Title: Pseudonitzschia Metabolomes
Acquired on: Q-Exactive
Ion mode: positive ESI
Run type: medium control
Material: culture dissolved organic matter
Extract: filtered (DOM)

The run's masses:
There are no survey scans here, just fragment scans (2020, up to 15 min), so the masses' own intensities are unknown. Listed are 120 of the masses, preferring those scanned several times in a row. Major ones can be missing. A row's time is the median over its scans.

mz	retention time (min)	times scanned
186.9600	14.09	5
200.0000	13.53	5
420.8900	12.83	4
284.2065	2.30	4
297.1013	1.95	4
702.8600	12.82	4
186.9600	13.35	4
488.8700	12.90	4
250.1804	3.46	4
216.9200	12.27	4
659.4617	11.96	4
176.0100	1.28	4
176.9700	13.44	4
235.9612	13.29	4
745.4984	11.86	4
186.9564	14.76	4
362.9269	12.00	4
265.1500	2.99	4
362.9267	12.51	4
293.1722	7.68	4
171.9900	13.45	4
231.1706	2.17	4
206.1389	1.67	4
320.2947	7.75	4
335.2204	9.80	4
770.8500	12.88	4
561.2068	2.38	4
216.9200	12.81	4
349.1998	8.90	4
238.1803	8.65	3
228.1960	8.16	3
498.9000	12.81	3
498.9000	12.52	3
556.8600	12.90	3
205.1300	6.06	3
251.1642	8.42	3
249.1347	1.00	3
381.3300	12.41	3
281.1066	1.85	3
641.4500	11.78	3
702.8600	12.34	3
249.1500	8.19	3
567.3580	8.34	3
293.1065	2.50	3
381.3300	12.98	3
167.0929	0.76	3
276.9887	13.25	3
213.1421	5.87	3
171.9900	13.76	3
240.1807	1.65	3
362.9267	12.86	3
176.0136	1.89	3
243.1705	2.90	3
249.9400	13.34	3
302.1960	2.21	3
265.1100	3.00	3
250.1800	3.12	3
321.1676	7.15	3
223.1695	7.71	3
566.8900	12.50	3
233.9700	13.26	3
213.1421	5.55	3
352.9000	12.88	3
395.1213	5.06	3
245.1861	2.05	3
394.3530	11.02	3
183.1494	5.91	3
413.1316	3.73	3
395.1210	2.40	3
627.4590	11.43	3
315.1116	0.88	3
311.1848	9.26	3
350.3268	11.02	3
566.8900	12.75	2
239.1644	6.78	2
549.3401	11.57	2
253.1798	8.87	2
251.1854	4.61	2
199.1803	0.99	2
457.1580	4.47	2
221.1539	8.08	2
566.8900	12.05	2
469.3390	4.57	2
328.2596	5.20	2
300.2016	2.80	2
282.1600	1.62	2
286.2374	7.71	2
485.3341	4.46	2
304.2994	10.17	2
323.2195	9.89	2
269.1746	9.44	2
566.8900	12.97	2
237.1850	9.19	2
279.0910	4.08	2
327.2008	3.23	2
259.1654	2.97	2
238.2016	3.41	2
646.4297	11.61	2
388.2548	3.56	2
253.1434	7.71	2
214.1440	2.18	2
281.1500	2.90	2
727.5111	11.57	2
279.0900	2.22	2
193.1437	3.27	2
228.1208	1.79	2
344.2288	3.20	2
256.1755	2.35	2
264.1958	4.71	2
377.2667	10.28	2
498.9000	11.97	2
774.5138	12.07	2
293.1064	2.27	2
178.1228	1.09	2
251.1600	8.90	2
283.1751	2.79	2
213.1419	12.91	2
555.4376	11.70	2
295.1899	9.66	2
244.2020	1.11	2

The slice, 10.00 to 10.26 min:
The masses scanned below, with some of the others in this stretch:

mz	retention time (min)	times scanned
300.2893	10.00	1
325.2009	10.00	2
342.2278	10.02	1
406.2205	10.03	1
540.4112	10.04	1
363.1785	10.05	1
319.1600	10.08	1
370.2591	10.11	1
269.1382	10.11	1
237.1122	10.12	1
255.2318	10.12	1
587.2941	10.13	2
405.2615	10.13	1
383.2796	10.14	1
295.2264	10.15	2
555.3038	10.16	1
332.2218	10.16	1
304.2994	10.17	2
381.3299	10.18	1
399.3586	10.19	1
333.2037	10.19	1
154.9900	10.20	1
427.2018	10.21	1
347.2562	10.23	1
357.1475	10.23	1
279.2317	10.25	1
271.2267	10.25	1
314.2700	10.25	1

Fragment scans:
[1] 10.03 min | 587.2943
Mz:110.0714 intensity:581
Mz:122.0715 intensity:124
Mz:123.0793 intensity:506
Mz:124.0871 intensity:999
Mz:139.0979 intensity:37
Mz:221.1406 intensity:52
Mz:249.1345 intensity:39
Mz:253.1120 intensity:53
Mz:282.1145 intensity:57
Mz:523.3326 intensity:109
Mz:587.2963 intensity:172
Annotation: By mass alone: 124.0871 C6H10N3+, 122.0715 C6H8N3+, 110.0714 C5H8N3+. Often a marker: 110.0714 (histidine immonium); isomers are possible.

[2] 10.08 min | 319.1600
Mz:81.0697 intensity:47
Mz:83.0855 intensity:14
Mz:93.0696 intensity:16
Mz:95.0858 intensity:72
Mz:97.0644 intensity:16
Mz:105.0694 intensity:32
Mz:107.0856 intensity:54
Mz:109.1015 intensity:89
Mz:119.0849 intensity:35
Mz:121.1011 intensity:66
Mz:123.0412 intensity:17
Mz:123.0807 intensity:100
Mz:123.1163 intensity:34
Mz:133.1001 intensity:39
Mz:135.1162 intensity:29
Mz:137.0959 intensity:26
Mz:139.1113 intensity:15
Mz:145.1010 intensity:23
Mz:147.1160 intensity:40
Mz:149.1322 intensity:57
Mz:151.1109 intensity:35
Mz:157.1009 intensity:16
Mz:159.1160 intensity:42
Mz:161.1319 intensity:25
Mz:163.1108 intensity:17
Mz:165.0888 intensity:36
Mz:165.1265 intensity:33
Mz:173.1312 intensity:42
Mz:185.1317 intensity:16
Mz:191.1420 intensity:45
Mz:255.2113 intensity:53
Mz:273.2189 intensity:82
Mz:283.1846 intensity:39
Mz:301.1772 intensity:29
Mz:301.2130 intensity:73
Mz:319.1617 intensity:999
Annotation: Mass differences fit HCl to 283.1846. By mass alone: 109.1015 C8H13+, 107.0856 C8H11+, 95.0858 C7H11+, 93.0696 C7H9+, 81.0697 C6H9+.

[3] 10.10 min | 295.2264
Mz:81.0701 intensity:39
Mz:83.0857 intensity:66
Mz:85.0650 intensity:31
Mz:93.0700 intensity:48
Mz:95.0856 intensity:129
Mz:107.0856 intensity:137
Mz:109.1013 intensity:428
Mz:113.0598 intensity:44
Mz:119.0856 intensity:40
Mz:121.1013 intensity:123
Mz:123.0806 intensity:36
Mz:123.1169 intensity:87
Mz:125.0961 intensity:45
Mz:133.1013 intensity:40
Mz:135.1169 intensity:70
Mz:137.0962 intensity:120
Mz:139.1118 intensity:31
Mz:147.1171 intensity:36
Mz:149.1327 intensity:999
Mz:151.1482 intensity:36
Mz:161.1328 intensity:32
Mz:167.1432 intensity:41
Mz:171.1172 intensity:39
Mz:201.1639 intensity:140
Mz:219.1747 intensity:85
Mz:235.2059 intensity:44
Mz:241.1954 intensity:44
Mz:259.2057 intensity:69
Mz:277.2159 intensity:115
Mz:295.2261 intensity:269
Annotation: Composition C18H31O3+; not identified further. Estimated probability 1.00.

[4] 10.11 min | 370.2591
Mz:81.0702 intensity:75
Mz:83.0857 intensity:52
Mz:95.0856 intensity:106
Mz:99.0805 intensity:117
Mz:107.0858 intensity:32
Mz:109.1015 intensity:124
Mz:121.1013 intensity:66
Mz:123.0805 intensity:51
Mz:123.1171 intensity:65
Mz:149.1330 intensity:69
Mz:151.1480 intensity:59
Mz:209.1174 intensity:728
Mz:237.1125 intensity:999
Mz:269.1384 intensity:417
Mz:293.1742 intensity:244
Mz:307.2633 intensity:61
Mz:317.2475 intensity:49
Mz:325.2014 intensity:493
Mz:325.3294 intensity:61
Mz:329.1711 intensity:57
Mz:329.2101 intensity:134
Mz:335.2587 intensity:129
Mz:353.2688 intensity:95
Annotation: Mass differences fit C2H7N to 325.2014. Ion formula probably C20H36NO5+. Estimated probability 0.58.

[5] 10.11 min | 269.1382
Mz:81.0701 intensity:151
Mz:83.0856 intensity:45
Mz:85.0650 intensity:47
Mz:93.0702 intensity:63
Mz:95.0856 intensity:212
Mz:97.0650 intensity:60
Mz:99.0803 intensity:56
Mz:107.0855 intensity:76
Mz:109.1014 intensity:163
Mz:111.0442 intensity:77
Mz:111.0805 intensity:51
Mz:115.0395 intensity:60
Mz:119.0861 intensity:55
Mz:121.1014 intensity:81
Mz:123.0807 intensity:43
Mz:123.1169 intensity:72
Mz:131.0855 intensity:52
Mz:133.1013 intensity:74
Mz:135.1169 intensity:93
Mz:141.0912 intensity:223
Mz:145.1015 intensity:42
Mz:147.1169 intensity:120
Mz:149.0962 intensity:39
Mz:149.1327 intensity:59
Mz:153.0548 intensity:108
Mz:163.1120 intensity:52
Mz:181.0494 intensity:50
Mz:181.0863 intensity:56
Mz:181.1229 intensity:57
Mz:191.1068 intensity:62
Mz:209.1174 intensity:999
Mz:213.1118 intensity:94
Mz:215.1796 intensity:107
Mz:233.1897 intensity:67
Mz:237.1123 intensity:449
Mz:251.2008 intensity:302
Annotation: Fragments: 237.1123 C13H17O4+, 209.1174 C12H17O3+. C14H21O5+; most likely C14H20O5 as [M+H]+. No structure assigned. Estimated probability 0.96.

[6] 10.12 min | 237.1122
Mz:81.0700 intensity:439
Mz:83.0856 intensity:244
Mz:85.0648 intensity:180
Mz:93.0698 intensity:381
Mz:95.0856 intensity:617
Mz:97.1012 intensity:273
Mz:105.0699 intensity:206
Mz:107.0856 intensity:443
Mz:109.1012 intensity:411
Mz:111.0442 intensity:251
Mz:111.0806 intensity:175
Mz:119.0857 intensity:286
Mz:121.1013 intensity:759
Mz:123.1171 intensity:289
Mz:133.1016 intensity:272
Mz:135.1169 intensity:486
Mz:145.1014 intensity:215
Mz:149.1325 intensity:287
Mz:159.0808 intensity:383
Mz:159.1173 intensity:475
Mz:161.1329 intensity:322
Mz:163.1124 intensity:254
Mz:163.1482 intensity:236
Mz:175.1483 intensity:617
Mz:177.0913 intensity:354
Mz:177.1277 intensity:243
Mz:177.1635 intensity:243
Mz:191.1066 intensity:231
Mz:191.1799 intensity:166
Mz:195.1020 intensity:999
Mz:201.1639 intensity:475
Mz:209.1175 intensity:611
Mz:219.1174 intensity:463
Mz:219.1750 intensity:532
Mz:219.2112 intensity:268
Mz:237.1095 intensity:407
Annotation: Composition C13H17O4+; not identified further. Estimated probability 0.96.

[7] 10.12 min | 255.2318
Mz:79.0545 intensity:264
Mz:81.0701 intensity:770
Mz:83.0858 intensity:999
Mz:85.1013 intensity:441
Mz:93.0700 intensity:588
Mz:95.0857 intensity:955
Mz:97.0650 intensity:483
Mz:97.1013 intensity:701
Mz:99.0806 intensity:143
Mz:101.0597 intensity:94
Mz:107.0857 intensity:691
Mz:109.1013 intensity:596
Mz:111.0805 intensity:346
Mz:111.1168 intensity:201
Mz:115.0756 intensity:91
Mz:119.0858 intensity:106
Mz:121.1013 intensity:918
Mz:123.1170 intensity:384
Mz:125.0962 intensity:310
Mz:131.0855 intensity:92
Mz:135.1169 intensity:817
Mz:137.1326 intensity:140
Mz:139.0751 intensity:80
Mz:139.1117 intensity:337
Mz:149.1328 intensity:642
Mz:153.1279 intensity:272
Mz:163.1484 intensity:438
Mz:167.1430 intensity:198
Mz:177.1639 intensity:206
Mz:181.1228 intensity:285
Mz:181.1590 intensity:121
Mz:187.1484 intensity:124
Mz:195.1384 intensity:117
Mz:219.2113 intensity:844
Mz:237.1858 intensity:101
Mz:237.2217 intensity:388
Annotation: Assigned product ions: 219.2113 C16H27+, 121.1013 C9H13+, 95.0857 C7H11+, 83.0858 C6H11+. Composition C16H31O2+; not identified further. Estimated probability 1.00. Likely class: Fatty Acyls.

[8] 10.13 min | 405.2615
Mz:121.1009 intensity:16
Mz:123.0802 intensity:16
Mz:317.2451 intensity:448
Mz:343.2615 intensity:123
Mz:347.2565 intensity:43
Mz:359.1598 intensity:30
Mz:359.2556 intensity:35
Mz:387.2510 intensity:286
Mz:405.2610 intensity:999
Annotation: Assigned product ions: 387.2510 C22H36NaO4+, 359.2556 C21H36NaO3+, 347.2565 C20H36NaO3+, 343.2615 C21H36NaO2+, 317.2451 C19H34NaO2+. C22H38NaO5+; most likely C22H38O5 as [M+Na]+. No structure assigned. Estimated probability 0.97.

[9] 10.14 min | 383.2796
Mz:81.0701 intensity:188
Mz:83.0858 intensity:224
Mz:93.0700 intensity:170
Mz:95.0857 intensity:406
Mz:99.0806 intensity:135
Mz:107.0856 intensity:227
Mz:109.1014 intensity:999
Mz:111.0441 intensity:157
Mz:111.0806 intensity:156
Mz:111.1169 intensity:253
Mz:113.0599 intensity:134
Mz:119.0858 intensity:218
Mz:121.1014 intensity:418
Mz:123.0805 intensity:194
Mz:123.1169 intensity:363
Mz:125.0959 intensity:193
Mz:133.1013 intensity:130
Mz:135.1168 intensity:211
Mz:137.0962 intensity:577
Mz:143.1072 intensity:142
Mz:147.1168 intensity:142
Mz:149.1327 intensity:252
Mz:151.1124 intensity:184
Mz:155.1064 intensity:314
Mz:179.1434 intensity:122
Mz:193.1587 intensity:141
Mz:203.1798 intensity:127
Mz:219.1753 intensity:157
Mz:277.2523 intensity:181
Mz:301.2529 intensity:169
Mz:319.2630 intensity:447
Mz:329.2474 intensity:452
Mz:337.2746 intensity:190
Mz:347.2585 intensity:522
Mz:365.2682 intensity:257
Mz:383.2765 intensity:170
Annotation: Appears at about the same time as scan 8, and the two masses fit one molecule, C22H38O5, as [M+Na]+ there and [M+H]+ here. That would make the ion C22H39O5+.

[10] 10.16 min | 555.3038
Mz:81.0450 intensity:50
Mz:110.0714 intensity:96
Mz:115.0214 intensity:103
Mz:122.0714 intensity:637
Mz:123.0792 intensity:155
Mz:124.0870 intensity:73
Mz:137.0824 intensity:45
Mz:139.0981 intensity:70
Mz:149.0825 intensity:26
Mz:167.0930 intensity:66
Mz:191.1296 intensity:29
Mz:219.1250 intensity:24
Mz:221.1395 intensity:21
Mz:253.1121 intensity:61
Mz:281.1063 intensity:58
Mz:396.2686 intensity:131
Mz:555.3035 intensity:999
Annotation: By mass alone: 167.0930 C7H11N4O+, 139.0981 C6H11N4+, 124.0870 C6H10N3+, 122.0714 C6H8N3+, 110.0714 C5H8N3+. Often a marker: 110.0714 (histidine immonium); isomers are possible.

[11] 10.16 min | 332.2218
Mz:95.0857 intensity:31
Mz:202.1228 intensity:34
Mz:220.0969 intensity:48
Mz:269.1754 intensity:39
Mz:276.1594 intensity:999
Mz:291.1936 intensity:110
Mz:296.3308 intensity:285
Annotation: Mass differences fit C4H8 to 276.1594. Candidate ion formulas, none certain: C20H30NO3+, score 0.45.

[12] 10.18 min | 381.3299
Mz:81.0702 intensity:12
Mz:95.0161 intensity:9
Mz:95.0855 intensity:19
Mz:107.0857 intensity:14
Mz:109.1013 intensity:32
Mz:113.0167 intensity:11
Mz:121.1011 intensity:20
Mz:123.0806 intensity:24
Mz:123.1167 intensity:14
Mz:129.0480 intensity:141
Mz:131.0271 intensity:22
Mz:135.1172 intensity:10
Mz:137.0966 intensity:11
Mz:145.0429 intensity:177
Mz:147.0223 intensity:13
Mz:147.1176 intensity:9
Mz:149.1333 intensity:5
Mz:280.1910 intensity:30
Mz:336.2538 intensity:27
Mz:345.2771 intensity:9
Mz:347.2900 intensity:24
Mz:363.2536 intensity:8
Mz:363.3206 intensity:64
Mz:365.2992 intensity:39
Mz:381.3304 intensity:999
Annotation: Mass differences fit H2O to 363.3206. By mass alone: 123.1167 C9H15+, 123.0806 C8H11O+, 121.1011 C9H13+, 109.1013 C8H13+, 95.0855 C7H11+.

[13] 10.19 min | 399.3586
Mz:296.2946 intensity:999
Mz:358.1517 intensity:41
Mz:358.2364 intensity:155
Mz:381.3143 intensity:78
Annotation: [M+H]+ of C23H46N2O3; probably pendecamaine, CCCCCCCCCCCCCCCC(=O)NCCC[N+](C)(C)CC(=O)[O-] or a near isomer. Estimated probability 0.79. Likely class: Carboxylic acids and derivatives.

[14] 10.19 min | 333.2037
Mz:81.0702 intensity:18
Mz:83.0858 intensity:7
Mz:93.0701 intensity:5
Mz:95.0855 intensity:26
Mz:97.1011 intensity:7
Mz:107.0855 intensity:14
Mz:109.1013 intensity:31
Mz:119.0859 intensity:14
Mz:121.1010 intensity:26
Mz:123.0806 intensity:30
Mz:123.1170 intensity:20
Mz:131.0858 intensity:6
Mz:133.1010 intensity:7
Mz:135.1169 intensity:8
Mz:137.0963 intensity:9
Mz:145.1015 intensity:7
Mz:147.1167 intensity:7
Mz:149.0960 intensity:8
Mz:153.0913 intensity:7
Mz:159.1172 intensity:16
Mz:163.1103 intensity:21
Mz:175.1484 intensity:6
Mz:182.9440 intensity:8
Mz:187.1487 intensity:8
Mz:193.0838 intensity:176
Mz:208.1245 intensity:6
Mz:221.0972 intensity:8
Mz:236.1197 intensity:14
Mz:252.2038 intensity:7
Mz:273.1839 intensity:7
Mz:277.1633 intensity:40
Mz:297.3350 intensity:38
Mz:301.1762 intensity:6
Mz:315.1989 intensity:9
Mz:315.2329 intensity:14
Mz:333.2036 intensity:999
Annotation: Peaks explained: 193.0838 C9H14NaO3+, 163.1103 C9H16NaO+, 123.0806 C8H11O+, 121.1010 C9H13+, 109.1013 C8H13+, 95.0855 C7H11+. C18H30NaO4+; most likely C18H30O4 as [M+Na]+. No structure assigned. Estimated probability 0.74.

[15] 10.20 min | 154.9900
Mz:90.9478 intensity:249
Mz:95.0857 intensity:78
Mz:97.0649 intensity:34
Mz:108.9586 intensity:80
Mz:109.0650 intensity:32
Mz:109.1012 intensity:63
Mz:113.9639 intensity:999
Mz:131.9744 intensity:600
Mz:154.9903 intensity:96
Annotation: Reads as iron adduct ion (FeC4H7N2O+). Estimated probability 0.92.

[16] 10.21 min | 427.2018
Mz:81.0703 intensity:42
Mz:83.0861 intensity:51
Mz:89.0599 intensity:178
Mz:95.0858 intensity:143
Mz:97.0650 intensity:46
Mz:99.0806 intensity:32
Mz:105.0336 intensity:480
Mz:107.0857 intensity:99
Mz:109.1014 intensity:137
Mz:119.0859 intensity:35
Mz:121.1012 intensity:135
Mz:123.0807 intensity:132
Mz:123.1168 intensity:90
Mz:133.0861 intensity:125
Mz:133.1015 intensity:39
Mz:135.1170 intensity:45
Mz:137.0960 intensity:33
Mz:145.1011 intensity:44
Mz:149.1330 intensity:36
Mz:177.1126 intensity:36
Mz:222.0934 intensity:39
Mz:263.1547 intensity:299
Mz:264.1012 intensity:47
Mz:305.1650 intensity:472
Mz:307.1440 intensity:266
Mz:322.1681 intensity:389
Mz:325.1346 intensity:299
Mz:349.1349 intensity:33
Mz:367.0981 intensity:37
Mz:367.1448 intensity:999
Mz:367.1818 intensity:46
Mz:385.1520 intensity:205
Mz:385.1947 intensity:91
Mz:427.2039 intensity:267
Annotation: Fragments: 367.1448 C24H19N2O2+, 305.1650 C20H21N2O+, 105.0336 C7H5O+. C27H27N2O3+; most likely C27H26N2O3 as [M+H]+. No structure assigned. Estimated probability 0.91.

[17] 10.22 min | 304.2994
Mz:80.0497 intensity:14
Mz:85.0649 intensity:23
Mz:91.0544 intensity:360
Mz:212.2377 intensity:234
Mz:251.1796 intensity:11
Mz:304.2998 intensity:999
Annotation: Benzododecinium, CCCCCCCCCCCC[N+](C)(C)Cc1ccccc1 or a close isomer (C21H38N, [M]+). Estimated probability 0.97.

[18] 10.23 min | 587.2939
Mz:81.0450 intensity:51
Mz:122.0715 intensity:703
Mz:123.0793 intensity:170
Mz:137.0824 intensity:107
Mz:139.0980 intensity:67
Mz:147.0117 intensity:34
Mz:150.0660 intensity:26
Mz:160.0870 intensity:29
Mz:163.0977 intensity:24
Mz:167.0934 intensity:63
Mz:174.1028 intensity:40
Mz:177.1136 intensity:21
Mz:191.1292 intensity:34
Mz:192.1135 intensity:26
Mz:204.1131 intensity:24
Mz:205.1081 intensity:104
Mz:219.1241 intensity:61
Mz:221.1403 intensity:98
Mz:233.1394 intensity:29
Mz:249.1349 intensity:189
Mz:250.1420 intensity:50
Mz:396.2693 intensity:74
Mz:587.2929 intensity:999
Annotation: By mass alone: 167.0934 C7H11N4O+, 139.0980 C6H11N4+, 137.0824 C6H9N4+, 122.0715 C6H8N3+, 81.0450 C4H5N2+.

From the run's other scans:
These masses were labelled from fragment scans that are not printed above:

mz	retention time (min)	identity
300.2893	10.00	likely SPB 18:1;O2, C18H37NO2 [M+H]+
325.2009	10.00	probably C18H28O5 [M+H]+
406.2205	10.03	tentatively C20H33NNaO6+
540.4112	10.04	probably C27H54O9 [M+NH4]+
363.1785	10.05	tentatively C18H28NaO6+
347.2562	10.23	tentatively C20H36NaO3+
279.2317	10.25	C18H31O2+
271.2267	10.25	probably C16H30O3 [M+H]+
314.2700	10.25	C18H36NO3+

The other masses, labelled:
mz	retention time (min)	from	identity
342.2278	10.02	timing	probably [M+NH4]+ of the molecule that gives 325.2009 (C18H28O5)
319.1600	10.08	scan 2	unlabelled
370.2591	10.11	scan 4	tentatively C20H36NO5+
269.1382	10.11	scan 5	probably C14H20O5 [M+H]+
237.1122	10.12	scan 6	C13H17O4+
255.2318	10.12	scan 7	C16H31O2+
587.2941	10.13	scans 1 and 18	unlabelled
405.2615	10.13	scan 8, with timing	probably [M+Na]+ of the molecule that gives 383.2796 (C22H38O5)
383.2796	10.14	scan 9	probably C22H38O5 [M+H]+
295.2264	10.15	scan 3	C18H31O3+
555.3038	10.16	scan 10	unlabelled
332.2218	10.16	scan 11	unlabelled
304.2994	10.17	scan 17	Benzododecinium or an isomer, C21H38N [M]+, usually a lab contaminant
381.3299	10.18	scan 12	unlabelled
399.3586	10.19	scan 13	likely pendecamaine or an isomer, C23H46N2O3 [M+H]+, usually a lab contaminant
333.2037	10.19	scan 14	probably C18H30O4 [M+Na]+
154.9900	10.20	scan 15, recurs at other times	probably an iron adduct ion (perhaps background, or a peak's tail)
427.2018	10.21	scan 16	probably C27H26N2O3 [M+H]+
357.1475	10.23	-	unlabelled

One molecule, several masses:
- At 10.00 min, 2 masses probably come from one molecule, C18H28O5: 325.2009 [M+H]+ and 342.2278 [M+NH4]+.
- At 10.14 min, 2 masses probably come from one molecule, C22H38O5: 383.2796 [M+H]+ and 405.2615 [M+Na]+.